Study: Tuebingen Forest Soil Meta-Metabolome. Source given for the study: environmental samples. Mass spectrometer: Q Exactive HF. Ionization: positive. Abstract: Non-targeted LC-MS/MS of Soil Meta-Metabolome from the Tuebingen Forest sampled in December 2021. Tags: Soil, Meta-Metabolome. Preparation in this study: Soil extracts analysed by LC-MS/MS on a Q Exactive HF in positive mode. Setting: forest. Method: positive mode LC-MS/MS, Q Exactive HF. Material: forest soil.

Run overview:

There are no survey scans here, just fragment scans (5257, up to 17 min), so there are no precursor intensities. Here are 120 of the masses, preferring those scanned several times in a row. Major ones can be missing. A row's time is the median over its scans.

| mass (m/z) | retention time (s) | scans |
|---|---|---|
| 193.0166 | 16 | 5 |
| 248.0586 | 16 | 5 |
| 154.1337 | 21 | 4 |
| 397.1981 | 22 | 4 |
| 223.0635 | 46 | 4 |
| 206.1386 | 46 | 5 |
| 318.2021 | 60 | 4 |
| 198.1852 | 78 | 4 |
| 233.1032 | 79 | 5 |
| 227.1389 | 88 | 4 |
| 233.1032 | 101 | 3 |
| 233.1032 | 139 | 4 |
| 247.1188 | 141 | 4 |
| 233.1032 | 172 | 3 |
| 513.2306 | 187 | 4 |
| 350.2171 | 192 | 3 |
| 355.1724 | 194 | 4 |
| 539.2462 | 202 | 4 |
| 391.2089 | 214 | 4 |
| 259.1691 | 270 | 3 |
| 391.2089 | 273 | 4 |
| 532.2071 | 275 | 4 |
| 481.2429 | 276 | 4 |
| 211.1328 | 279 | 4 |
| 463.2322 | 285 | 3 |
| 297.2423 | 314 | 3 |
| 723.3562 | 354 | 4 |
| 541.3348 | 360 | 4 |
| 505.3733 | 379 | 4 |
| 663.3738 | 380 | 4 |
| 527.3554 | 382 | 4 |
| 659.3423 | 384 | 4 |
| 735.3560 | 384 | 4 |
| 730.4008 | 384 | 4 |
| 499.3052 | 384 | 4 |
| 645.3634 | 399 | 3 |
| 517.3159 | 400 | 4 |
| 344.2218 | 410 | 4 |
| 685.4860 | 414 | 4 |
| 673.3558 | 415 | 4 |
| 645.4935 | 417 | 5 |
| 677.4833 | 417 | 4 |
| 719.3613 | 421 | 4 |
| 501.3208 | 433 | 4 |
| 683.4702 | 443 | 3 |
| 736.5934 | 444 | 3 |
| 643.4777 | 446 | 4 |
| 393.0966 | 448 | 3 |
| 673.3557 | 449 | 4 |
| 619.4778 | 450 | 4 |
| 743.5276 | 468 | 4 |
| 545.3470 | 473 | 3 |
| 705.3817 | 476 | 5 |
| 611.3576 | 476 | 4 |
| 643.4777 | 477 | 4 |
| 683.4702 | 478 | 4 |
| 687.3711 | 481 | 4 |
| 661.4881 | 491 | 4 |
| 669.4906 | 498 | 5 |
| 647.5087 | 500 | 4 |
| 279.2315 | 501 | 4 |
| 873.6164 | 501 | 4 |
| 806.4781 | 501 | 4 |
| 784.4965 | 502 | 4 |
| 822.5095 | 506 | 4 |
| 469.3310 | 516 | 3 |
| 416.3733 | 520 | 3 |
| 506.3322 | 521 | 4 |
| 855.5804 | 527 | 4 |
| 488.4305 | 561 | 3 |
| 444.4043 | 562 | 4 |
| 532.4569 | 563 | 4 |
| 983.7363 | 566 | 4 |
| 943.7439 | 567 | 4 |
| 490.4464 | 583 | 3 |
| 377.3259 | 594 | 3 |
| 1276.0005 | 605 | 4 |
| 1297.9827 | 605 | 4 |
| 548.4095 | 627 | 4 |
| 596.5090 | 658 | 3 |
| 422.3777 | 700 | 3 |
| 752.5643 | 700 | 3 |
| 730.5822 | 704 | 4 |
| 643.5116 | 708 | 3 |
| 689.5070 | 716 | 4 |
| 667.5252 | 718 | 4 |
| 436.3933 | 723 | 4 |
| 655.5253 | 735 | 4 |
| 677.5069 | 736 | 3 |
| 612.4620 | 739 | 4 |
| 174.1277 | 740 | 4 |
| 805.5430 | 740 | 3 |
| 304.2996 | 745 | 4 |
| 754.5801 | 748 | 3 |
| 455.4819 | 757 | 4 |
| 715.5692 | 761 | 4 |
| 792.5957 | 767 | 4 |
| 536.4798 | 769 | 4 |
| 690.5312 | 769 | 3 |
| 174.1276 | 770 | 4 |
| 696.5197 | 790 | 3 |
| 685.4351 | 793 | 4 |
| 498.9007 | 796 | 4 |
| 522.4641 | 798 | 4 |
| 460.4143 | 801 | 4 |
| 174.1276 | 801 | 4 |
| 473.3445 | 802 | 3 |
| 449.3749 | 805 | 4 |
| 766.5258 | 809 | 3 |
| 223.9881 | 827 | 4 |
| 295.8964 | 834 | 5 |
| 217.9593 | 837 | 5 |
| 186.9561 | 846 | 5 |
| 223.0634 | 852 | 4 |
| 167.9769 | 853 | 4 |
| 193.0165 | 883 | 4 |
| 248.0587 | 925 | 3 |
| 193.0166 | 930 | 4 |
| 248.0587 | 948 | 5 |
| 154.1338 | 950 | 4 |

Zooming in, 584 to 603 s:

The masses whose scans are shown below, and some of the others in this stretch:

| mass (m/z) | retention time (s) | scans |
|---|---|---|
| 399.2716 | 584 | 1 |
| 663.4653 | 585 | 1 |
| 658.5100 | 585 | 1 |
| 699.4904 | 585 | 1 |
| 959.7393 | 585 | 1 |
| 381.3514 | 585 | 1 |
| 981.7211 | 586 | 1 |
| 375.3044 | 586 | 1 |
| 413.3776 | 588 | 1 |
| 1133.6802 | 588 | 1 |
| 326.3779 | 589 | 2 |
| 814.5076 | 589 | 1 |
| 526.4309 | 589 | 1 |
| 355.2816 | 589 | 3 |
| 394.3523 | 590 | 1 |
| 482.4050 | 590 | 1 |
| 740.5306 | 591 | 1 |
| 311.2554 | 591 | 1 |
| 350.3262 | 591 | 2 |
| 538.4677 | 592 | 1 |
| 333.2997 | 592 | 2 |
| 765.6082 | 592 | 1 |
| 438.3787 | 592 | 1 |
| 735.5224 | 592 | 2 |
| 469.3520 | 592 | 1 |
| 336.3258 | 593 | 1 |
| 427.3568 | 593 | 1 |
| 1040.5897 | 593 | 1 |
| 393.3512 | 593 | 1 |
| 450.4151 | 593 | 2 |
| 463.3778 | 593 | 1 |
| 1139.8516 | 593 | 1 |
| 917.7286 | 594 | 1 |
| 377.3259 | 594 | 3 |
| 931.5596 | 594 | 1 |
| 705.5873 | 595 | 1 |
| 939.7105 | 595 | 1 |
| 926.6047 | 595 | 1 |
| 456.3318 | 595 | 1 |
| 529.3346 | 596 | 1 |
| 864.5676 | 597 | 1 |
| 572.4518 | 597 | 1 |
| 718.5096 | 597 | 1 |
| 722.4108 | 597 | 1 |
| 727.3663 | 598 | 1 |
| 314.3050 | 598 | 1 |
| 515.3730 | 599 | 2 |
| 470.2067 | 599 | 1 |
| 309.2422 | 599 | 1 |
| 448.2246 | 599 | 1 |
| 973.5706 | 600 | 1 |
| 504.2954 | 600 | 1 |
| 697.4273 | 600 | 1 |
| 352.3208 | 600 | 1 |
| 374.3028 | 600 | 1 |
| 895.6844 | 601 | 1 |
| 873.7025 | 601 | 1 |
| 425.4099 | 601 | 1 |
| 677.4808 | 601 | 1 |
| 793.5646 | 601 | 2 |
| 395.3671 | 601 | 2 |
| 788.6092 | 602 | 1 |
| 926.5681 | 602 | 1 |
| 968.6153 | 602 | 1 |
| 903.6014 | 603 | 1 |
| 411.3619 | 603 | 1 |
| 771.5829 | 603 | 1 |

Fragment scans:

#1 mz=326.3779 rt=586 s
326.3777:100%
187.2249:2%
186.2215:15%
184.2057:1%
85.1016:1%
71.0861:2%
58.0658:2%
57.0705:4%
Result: [M]+ of C22H48N: Didecyl-dimethylammonium, CCCCCCCCCC[N+](C)(C)CCCCCCCCCC, or an isomer much like it. Confidence 0.96. Class: Organonitrogen compounds.
Peak assignments:
- 57.0705: C4H9+
- 58.0658: C3H8N+
- 71.0861: C5H11+
- 85.1016: C6H13+
- 184.2057: C12H26N+
- 186.2215: C12H28N+
- 326.3777: C22H48N+ precursor

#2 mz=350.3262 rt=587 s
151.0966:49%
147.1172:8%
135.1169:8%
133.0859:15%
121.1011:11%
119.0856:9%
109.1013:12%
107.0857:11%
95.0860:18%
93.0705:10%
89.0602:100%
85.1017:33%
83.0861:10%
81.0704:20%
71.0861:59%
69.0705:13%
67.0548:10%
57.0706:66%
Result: Tentatively 2-[2-(2-tridecoxyethoxy)ethoxy]ethanol, CCCCCCCCCCCCCOCCOCCOCCO or a related isomer (C19H40O4, [M+NH4]+). Confidence 0.52. Class: Organooxygen compounds.
Possible structures for C19H40O4 [M+NH4]+ (probability):
- 41% 2-[2-(2-tridecoxyethoxy)ethoxy]ethanol, CCCCCCCCCCCCCOCCOCCOCCO
- 4% 2-[2-[2-(11-methyldodecoxy)ethoxy]ethoxy]ethanol, CC(C)CCCCCCCCCCOCCOCCOCCO
- 55% something else
Peak assignments:
- 57.0706: C4H9+
- 67.0548: C5H7+
- 69.0705: C5H9+
- 71.0861: C5H11+
- 81.0704: C6H9+
- 83.0861: C6H11+
- 85.1017: C6H13+
- 93.0705: C7H9+
- 95.0860: C7H11+
- 107.0857: C8H11+
- 109.1013: C8H13+
- 119.0856: C9H11+
- 151.0966: C6H15O4+

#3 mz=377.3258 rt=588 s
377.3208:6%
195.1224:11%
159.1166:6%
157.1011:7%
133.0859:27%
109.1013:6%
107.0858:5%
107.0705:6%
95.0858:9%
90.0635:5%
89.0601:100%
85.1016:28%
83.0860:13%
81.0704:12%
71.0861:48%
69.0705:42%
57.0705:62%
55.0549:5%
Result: Tentatively 2-[2-[2-(2-tridecoxyethoxy)ethoxy]ethoxy]ethanol, CCCCCCCCCCCCCOCCOCCOCCOCCO or a related isomer (C21H44O5, [M+H]+). Confidence 0.55. Class: Organooxygen compounds.
Peak assignments:
- 55.0549: C4H7+
- 57.0705: C4H9+
- 69.0705: C5H9+
- 71.0861: C5H11+
- 81.0704: C6H9+
- 83.0860: C6H11+
- 85.1016: C6H13+
- 95.0858: C7H11+
- 107.0705: C4H11O3+
- 107.0858: C8H11+
- 109.1013: C8H13+
- 195.1224: C8H19O5+

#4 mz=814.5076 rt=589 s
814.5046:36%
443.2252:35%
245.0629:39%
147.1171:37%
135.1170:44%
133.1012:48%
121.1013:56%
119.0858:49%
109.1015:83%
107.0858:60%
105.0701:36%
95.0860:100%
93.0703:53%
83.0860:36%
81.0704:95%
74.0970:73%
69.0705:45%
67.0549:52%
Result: By mass alone: 119.0858 C9H11+, 109.1015 C8H13+, 107.0858 C8H11+, 105.0701 C8H9+, 95.0860 C7H11+, 93.0703 C7H9+, 83.0860 C6H11+, 81.0704 C6H9+. No confident formula. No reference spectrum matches.

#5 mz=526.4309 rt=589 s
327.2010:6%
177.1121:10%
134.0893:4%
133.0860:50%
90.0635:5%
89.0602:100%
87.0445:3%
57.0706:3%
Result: Ion C27H60NO8+, likely [M+NH4]+ of C27H56O8; structure open. Confidence 0.97. Class: Organooxygen compounds.
Possible structures for C27H56O8 [M+NH4]+ (probability):
- 19% CCCCCCCCCCCCCOCCOCCOCCOCCOCCOCCOCCO
- 10% CCCCCCCCCCCC(C)OCCOCCOCCOCCOCCOCCOCCO (in silico)
- 71% something else
Peak assignments:
- 327.2010: C14H31O8+

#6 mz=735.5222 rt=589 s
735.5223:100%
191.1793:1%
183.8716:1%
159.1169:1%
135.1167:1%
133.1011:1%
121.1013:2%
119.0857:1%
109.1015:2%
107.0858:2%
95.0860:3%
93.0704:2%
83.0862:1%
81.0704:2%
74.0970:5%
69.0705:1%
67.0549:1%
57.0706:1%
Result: Ion C37H76NaO12+, likely [M+Na]+ of C37H76O12; structure open. Confidence 0.73. Class: Organooxygen compounds. Another ion of the same compound would help confirm this.
Peak assignments:
- 57.0706: C4H9+
- 67.0549: C5H7+
- 69.0705: C5H9+
- 81.0704: C6H9+
- 83.0862: C6H11+
- 93.0704: C7H9+
- 95.0860: C7H11+
- 107.0858: C8H11+
- 109.1015: C8H13+
- 119.0857: C9H11+
- 191.1793: C14H23+
- 735.5223: C37H76NaO12+ precursor

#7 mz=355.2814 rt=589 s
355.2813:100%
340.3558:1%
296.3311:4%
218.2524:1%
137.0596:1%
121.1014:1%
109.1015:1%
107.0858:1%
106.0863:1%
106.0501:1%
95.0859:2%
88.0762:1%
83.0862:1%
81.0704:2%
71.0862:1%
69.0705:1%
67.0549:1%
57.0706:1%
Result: Elutes with scan 2, and the two masses fit one molecule, C19H40O4, as [M+NH4]+ there and [M+Na]+ here. From this scan alone: By mass alone: 109.1015 C8H13+, 107.0858 C8H11+, 106.0863 C4H12NO2+, 106.0501 C3H8NO3+, 95.0859 C7H11+, 88.0762 C4H10NO+, 81.0704 C6H9+. No confident formula. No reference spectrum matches.

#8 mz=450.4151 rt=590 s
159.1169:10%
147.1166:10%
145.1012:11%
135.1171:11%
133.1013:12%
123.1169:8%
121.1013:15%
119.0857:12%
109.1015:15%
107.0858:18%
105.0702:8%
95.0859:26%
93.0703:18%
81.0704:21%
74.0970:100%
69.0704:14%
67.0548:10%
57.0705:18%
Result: By mass alone: 119.0857 C9H11+, 109.1015 C8H13+, 107.0858 C8H11+, 105.0702 C8H9+, 95.0859 C7H11+, 93.0703 C7H9+. No confident formula. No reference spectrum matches.

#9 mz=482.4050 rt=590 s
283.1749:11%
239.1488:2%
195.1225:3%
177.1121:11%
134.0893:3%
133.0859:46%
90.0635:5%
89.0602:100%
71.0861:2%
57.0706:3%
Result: Ion C25H56NO7+, likely [M+NH4]+ of C25H52O7; structure open. Confidence 0.91. Class: Organooxygen compounds.
Possible structures for C25H52O7 [M+NH4]+ (probability):
- 28% CCCCCCCCCCCCCOCCOCCOCCOCCOCCOCCO
- 6% CCCCCCCCCCCC(C)OCCOCCOCCOCCOCCOCCO (in silico)
- 66% something else
Peak assignments:
- 283.1749: C12H27O7+

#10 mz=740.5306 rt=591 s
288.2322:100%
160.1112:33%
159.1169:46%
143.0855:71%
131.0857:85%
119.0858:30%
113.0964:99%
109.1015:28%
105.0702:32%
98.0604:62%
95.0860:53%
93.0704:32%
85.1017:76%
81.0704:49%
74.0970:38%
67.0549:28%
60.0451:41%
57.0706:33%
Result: Tentative formulas, best first: C41H74NO10+, score 0.66. The first would be C41H73NO10 as [M+H]+. Under C41H74NO10+: assigned product ions: 288.2322 C19H30NO+, 160.1112 C11H14N+, 143.0855 C11H11+, 119.0858 C9H11+, 113.0964 C7H13O+, 109.1015 C8H13+, 105.0702 C8H9+, 98.0604 C5H8NO+, 95.0860 C7H11+, 93.0704 C7H9+, 85.1017 C6H13+, 81.0704 C6H9+, 74.0970 C4H12N+, 67.0549 C5H7+, 60.0451 C2H6NO+, 57.0706 C4H9+. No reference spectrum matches.

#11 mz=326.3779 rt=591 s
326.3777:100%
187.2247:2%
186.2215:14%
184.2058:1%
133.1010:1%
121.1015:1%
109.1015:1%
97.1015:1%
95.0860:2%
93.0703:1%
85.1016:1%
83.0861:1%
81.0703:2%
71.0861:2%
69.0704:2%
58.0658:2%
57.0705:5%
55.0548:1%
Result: Likely Didecyl-dimethylammonium, CCCCCCCCCC[N+](C)(C)CCCCCCCCCC or a close isomer (C22H48N, [M]+). Confidence 0.89. Class: Organonitrogen compounds.
Peak assignments:
- 55.0548: C4H7+
- 57.0705: C4H9+
- 58.0658: C3H8N+
- 69.0704: C5H9+
- 71.0861: C5H11+
- 83.0861: C6H11+
- 85.1016: C6H13+
- 97.1015: C7H13+
- 184.2058: C12H26N+
- 186.2215: C12H28N+
- 326.3777: C22H48N+ precursor

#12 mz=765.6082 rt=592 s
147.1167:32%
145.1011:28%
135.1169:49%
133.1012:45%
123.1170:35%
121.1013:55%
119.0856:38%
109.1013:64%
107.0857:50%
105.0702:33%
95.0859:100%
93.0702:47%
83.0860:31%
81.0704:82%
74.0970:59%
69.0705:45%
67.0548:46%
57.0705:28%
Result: By mass alone: 119.0856 C9H11+, 109.1013 C8H13+, 107.0857 C8H11+, 105.0702 C8H9+, 95.0859 C7H11+, 93.0702 C7H9+, 83.0860 C6H11+, 81.0704 C6H9+, 74.0970 C4H12N+. No confident formula. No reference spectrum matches.

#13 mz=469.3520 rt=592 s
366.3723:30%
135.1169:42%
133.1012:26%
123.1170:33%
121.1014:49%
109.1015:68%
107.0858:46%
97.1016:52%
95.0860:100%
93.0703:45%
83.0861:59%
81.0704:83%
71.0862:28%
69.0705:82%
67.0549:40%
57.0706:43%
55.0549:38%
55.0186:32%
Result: Best ion formula, uncertain: C27H49O6+.
Peak assignments:
- 55.0186: C3H3O+
- 55.0549: C4H7+
- 57.0706: C4H9+
- 67.0549: C5H7+
- 69.0705: C5H9+
- 71.0862: C5H11+
- 81.0704: C6H9+
- 83.0861: C6H11+
- 93.0703: C7H9+
- 95.0860: C7H11+
- 97.1016: C7H13+
- 107.0858: C8H11+
- 109.1015: C8H13+

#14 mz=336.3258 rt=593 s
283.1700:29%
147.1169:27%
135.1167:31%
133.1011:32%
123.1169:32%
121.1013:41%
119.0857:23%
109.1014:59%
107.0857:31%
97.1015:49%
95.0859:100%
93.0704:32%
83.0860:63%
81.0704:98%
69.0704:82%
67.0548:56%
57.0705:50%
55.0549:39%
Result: A weak lead: FA 22:2 amide, C22H41NO, [M+H]+. Confidence 0.60.
Peak assignments:
- 55.0549: C4H7+
- 57.0705: C4H9+
- 67.0548: C5H7+
- 69.0704: C5H9+
- 81.0704: C6H9+
- 83.0860: C6H11+
- 93.0704: C7H9+
- 95.0859: C7H11+
- 97.1015: C7H13+
- 107.0857: C8H11+
- 109.1014: C8H13+
- 119.0857: C9H11+

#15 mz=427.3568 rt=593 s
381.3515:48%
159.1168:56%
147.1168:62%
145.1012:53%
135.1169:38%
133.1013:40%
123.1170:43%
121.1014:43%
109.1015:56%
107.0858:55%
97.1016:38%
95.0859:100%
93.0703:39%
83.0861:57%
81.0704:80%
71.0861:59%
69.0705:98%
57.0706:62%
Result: Composition C29H47O2+; not identified further. Confidence 0.97.
Peak assignments:
- 57.0706: C4H9+
- 69.0705: C5H9+
- 71.0861: C5H11+
- 81.0704: C6H9+
- 83.0861: C6H11+
- 93.0703: C7H9+
- 95.0859: C7H11+
- 97.1016: C7H13+
- 107.0858: C8H11+
- 109.1015: C8H13+
- 381.3515: C28H45+

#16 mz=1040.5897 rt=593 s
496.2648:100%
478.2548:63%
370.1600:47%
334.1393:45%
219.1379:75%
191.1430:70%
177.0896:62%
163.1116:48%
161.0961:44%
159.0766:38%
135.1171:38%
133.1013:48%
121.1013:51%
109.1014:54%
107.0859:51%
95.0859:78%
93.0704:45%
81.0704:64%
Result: By mass alone: 163.1116 C11H15O+, 159.0766 C6H11N2O3+, 109.1014 C8H13+, 107.0859 C8H11+, 95.0859 C7H11+, 93.0704 C7H9+. No confident formula. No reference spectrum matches.

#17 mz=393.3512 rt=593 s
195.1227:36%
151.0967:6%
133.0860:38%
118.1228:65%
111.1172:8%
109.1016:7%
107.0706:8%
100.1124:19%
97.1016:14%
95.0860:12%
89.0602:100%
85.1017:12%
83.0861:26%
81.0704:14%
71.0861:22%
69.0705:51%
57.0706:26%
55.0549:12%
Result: By mass alone: 151.0967 C6H15O4+, 118.1228 C6H16NO+, 111.1172 C8H15+, 109.1016 C8H13+, 107.0706 C4H11O3+, 100.1124 C6H14N+, 97.1016 C7H13+, 95.0860 C7H11+, 89.0602 C4H9O2+, 85.1017 C6H13+, 83.0861 C6H11+. No confident formula. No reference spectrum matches.

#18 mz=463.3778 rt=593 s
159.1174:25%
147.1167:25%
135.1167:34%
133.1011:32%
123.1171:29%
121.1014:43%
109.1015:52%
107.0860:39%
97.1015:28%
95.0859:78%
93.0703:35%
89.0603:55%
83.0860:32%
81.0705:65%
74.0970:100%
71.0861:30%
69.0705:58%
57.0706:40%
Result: Best ion formula, uncertain: C29H51O4+. Confidence 0.88.
Peak assignments:
- 57.0706: C4H9+
- 69.0705: C5H9+
- 71.0861: C5H11+
- 81.0705: C6H9+
- 83.0860: C6H11+
- 93.0703: C7H9+
- 95.0859: C7H11+
- 97.1015: C7H13+
- 107.0860: C8H11+
- 109.1015: C8H13+

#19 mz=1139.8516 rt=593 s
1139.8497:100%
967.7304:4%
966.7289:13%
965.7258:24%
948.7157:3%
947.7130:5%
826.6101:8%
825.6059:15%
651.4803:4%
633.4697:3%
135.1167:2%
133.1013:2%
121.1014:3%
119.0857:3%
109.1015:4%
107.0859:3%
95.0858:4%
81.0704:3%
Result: By mass alone: 119.0857 C9H11+, 109.1015 C8H13+, 107.0859 C8H11+, 95.0858 C7H11+. No confident formula. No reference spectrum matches.

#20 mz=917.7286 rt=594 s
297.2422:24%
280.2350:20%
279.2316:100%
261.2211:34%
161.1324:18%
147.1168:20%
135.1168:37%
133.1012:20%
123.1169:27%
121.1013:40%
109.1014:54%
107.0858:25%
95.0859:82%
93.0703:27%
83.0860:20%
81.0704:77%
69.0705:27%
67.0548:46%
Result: By mass alone: 161.1324 C12H17+, 109.1014 C8H13+, 107.0858 C8H11+, 95.0859 C7H11+, 93.0703 C7H9+, 83.0860 C6H11+, 81.0704 C6H9+. No confident formula. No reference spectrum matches.

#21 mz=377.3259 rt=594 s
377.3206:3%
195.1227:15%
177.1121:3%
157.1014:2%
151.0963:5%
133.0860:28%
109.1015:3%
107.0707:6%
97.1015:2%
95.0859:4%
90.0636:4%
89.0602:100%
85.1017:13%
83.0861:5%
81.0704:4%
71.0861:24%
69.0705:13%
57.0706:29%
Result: Tentatively 2-[2-[2-(2-tridecoxyethoxy)ethoxy]ethoxy]ethanol, CCCCCCCCCCCCCOCCOCCOCCOCCO or a related isomer (C21H44O5, [M+H]+). Confidence 0.57. Class: Organooxygen compounds.
Peak assignments:
- 57.0706: C4H9+
- 69.0705: C5H9+
- 71.0861: C5H11+
- 81.0704: C6H9+
- 83.0861: C6H11+
- 85.1017: C6H13+
- 107.0707: C4H11O3+
- 151.0963: C6H15O4+
- 195.1227: C8H19O5+

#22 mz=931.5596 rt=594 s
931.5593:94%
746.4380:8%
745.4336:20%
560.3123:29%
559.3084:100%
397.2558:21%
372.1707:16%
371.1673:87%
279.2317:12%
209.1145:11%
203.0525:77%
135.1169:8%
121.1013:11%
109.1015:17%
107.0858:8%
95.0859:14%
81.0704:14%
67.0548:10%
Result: By mass alone: 109.1015 C8H13+, 107.0858 C8H11+, 95.0859 C7H11+, 81.0704 C6H9+. No confident formula. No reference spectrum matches.

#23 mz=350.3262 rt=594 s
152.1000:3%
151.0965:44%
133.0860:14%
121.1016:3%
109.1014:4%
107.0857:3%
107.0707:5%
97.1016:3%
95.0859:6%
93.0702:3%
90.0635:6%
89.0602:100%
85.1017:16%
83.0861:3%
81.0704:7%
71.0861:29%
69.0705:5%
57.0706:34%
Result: Tentatively 2-[2-(2-tridecoxyethoxy)ethoxy]ethanol, CCCCCCCCCCCCCOCCOCCOCCO or a related isomer (C19H40O4, [M+NH4]+). Confidence 0.56.
Peak assignments:
- 57.0706: C4H9+
- 69.0705: C5H9+
- 71.0861: C5H11+
- 81.0704: C6H9+
- 85.1017: C6H13+
- 95.0859: C7H11+
- 107.0707: C4H11O3+
- 109.1014: C8H13+
- 151.0965: C6H15O4+

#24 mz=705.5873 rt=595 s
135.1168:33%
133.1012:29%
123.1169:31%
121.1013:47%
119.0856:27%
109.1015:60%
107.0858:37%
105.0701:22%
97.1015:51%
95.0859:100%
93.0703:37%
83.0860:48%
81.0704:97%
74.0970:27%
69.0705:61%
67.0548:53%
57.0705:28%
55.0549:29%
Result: By mass alone: 119.0856 C9H11+, 109.1015 C8H13+, 107.0858 C8H11+, 105.0701 C8H9+, 97.1015 C7H13+, 95.0859 C7H11+, 93.0703 C7H9+, 83.0860 C6H11+, 81.0704 C6H9+. No confident formula. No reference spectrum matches.

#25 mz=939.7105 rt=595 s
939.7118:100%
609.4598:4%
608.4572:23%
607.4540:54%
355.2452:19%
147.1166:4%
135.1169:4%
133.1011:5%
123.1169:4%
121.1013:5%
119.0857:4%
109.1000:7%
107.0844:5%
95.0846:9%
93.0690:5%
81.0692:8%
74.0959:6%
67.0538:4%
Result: By mass alone: 119.0857 C9H11+. No confident formula. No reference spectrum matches.

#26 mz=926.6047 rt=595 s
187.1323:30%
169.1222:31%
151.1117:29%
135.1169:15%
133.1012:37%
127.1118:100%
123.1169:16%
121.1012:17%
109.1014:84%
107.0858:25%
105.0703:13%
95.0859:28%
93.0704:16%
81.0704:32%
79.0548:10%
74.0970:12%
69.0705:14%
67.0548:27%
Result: By mass alone: 169.1222 C10H17O2+, 151.1117 C10H15O+, 127.1118 C8H15O+, 109.1014 C8H13+, 107.0858 C8H11+, 105.0703 C8H9+, 95.0859 C7H11+, 93.0704 C7H9+, 81.0704 C6H9+, 79.0548 C6H7+. No confident formula. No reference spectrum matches.

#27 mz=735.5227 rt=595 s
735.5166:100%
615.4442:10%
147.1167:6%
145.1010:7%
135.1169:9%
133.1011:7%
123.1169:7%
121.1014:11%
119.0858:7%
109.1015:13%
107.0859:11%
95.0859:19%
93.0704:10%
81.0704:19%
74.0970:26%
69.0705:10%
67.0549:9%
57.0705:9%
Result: By mass alone: 119.0858 C9H11+, 109.1015 C8H13+, 107.0859 C8H11+, 95.0859 C7H11+, 93.0704 C7H9+, 81.0704 C6H9+. No confident formula. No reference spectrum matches.

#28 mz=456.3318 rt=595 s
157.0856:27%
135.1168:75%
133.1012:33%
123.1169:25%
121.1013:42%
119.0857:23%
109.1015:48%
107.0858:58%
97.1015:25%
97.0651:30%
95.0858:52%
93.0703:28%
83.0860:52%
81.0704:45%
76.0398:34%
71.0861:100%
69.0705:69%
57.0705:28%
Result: Best ion formula, uncertain: C25H46NO6+. Confidence 0.84.
Peak assignments:
- 57.0705: C4H9+
- 69.0705: C5H9+
- 71.0861: C5H11+
- 81.0704: C6H9+
- 83.0860: C6H11+
- 93.0703: C7H9+
- 95.0858: C7H11+
- 97.0651: C6H9O+
- 97.1015: C7H13+
- 107.0858: C8H11+
- 109.1015: C8H13+
- 119.0857: C9H11+
- 157.0856: C8H13O3+

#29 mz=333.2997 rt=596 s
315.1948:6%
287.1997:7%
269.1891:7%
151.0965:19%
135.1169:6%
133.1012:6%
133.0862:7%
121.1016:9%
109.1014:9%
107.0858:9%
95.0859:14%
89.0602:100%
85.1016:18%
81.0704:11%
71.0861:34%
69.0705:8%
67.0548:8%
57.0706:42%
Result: Appears at about the same time as scan 2, and the two masses fit one molecule, C19H40O4, as [M+NH4]+ there and [M+H]+ here. Tentatively 2-[2-(2-tridecoxyethoxy)ethoxy]ethanol, CCCCCCCCCCCCCOCCOCCOCCO or a related isomer (C19H40O4, [M+H]+). Confidence 0.58. Class: Organooxygen compounds.
Peak assignments:
- 57.0706: C4H9+
- 67.0548: C5H7+
- 69.0705: C5H9+
- 71.0861: C5H11+
- 81.0704: C6H9+
- 85.1016: C6H13+
- 95.0859: C7H11+
- 107.0858: C8H11+
- 109.1014: C8H13+
- 151.0965: C6H15O4+

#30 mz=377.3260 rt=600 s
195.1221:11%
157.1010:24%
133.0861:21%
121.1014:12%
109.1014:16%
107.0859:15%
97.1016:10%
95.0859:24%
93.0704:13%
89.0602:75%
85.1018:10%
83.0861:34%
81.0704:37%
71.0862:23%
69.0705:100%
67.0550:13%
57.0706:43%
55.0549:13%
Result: Ion C21H45O5+, likely [M+H]+ of C21H44O5; structure open. Confidence 0.90. Class: Organooxygen compounds.
Possible structures for C21H44O5 [M+H]+ (probability):
- 32% 2-[2-[2-(2-tridecoxyethoxy)ethoxy]ethoxy]ethanol, CCCCCCCCCCCCCOCCOCCOCCOCCO
- 68% something else
Peak assignments:
- 55.0549: C4H7+
- 57.0706: C4H9+
- 67.0550: C5H7+
- 69.0705: C5H9+
- 71.0862: C5H11+
- 81.0704: C6H9+
- 83.0861: C6H11+
- 85.1018: C6H13+
- 93.0704: C7H9+
- 95.0859: C7H11+
- 97.1016: C7H13+
- 107.0859: C8H11+
- 109.1014: C8H13+
- 195.1221: C8H19O5+

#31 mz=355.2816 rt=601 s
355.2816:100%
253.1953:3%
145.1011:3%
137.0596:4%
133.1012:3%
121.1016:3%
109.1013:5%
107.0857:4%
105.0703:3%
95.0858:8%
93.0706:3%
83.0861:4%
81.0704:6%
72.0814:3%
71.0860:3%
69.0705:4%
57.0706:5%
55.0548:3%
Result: This mass peaks at the same time as that of scan 2, and the two masses fit one molecule, C19H40O4, as [M+NH4]+ there and [M+Na]+ here. Without that clue: By mass alone: 109.1013 C8H13+, 107.0857 C8H11+, 105.0703 C8H9+, 95.0858 C7H11+, 81.0704 C6H9+, 71.0860 C5H11+. No confident formula. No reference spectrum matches.

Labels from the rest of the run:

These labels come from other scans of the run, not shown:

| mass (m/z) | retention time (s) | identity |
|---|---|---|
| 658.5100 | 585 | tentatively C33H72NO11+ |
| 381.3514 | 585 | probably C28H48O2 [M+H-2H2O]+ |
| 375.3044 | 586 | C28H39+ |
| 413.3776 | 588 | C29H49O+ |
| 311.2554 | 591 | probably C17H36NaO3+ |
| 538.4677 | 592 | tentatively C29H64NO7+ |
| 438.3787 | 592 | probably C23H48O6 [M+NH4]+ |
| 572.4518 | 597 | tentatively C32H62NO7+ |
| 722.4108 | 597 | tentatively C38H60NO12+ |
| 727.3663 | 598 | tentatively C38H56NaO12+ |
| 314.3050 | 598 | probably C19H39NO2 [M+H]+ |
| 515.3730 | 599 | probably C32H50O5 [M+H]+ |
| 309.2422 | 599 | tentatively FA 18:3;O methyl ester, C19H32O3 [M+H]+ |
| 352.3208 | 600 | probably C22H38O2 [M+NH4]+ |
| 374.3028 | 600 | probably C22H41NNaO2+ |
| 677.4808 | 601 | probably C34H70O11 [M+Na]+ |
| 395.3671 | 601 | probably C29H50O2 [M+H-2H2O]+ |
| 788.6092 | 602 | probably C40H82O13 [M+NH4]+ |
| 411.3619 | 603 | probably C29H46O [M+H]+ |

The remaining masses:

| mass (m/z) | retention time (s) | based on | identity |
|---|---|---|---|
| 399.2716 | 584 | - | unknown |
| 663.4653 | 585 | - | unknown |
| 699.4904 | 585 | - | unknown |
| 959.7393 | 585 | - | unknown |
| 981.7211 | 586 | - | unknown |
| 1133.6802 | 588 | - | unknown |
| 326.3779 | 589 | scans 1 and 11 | Didecyl-dimethylammonium or an isomer, C22H48N [M]+, usually a lab contaminant |
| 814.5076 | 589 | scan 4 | unknown |
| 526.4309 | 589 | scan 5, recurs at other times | probably C27H56O8 [M+NH4]+ (perhaps background, or a peak's tail) |
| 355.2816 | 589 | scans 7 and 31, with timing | probably [M+Na]+ of the molecule that gives 333.2997 (tentatively 2-[2-(2-tridecoxyethoxy)ethoxy]ethanol or an isomer), usually a lab contaminant |
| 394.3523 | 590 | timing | probably [M+NH4]+ of the molecule that gives 377.3259 (C21H44O5), usually a lab contaminant |
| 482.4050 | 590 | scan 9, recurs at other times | probably C25H52O7 [M+NH4]+ (perhaps background, or a peak's tail) |
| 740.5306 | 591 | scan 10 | unknown |
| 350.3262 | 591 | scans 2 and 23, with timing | probably [M+NH4]+ of the molecule that gives 333.2997 (tentatively 2-[2-(2-tridecoxyethoxy)ethoxy]ethanol or an isomer), usually a lab contaminant |
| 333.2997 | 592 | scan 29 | tentatively 2-[2-(2-tridecoxyethoxy)ethoxy]ethanol or an isomer, C19H40O4 [M+H]+, usually a lab contaminant |
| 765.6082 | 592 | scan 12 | unknown |
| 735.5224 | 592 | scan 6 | probably C37H76O12 [M+Na]+ |
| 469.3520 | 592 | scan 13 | tentatively C27H49O6+ |
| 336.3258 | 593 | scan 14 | tentatively FA 22:2 amide, C22H41NO [M+H]+, usually a lab contaminant |
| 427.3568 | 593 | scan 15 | C29H47O2+ |
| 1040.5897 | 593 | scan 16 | unknown |
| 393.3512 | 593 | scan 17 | unknown |
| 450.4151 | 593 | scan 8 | unknown |
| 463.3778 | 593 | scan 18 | tentatively C29H51O4+ |
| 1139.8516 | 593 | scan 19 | unknown |
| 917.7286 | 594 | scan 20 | unknown |
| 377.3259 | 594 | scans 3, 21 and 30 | tentatively 2-[2-[2-(2-tridecoxyethoxy)ethoxy]ethoxy]ethanol or an isomer, C21H44O5 [M+H]+, usually a lab contaminant |
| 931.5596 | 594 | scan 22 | unknown |
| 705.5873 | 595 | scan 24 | unknown |
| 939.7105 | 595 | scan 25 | unknown |
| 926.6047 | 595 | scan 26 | unknown |
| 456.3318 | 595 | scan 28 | tentatively C25H46NO6+ |
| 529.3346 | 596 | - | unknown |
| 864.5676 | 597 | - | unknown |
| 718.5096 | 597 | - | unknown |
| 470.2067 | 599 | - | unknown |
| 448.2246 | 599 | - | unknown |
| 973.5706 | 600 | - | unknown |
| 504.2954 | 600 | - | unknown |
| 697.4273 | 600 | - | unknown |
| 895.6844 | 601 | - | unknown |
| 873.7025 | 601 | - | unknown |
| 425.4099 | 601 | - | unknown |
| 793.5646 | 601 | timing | probably [M+Na]+ of the molecule that gives 788.6092 (C40H82O13) |
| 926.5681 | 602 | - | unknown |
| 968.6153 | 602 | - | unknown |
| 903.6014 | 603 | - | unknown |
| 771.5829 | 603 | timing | probably [M+H]+ of the molecule that gives 788.6092 (C40H82O13) |

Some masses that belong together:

- At 592 s, 3 masses probably come from one molecule, tentatively 2-[2-(2-tridecoxyethoxy)ethoxy]ethanol or an isomer (C19H40O4), usually a lab contaminant: 333.2997 [M+H]+, 355.2816 [M+Na]+ and 350.3262 [M+NH4]+.
- At 594 s, 2 masses probably come from one molecule, tentatively 2-[2-[2-(2-tridecoxyethoxy)ethoxy]ethoxy]ethanol or an isomer (C21H44O5), usually a lab contaminant: 377.3259 [M+H]+ and 394.3523 [M+NH4]+.
- At 602 s, 3 masses probably come from one molecule, C40H82O13: 788.6092 [M+NH4]+, 771.5829 [M+H]+ and 793.5646 [M+Na]+.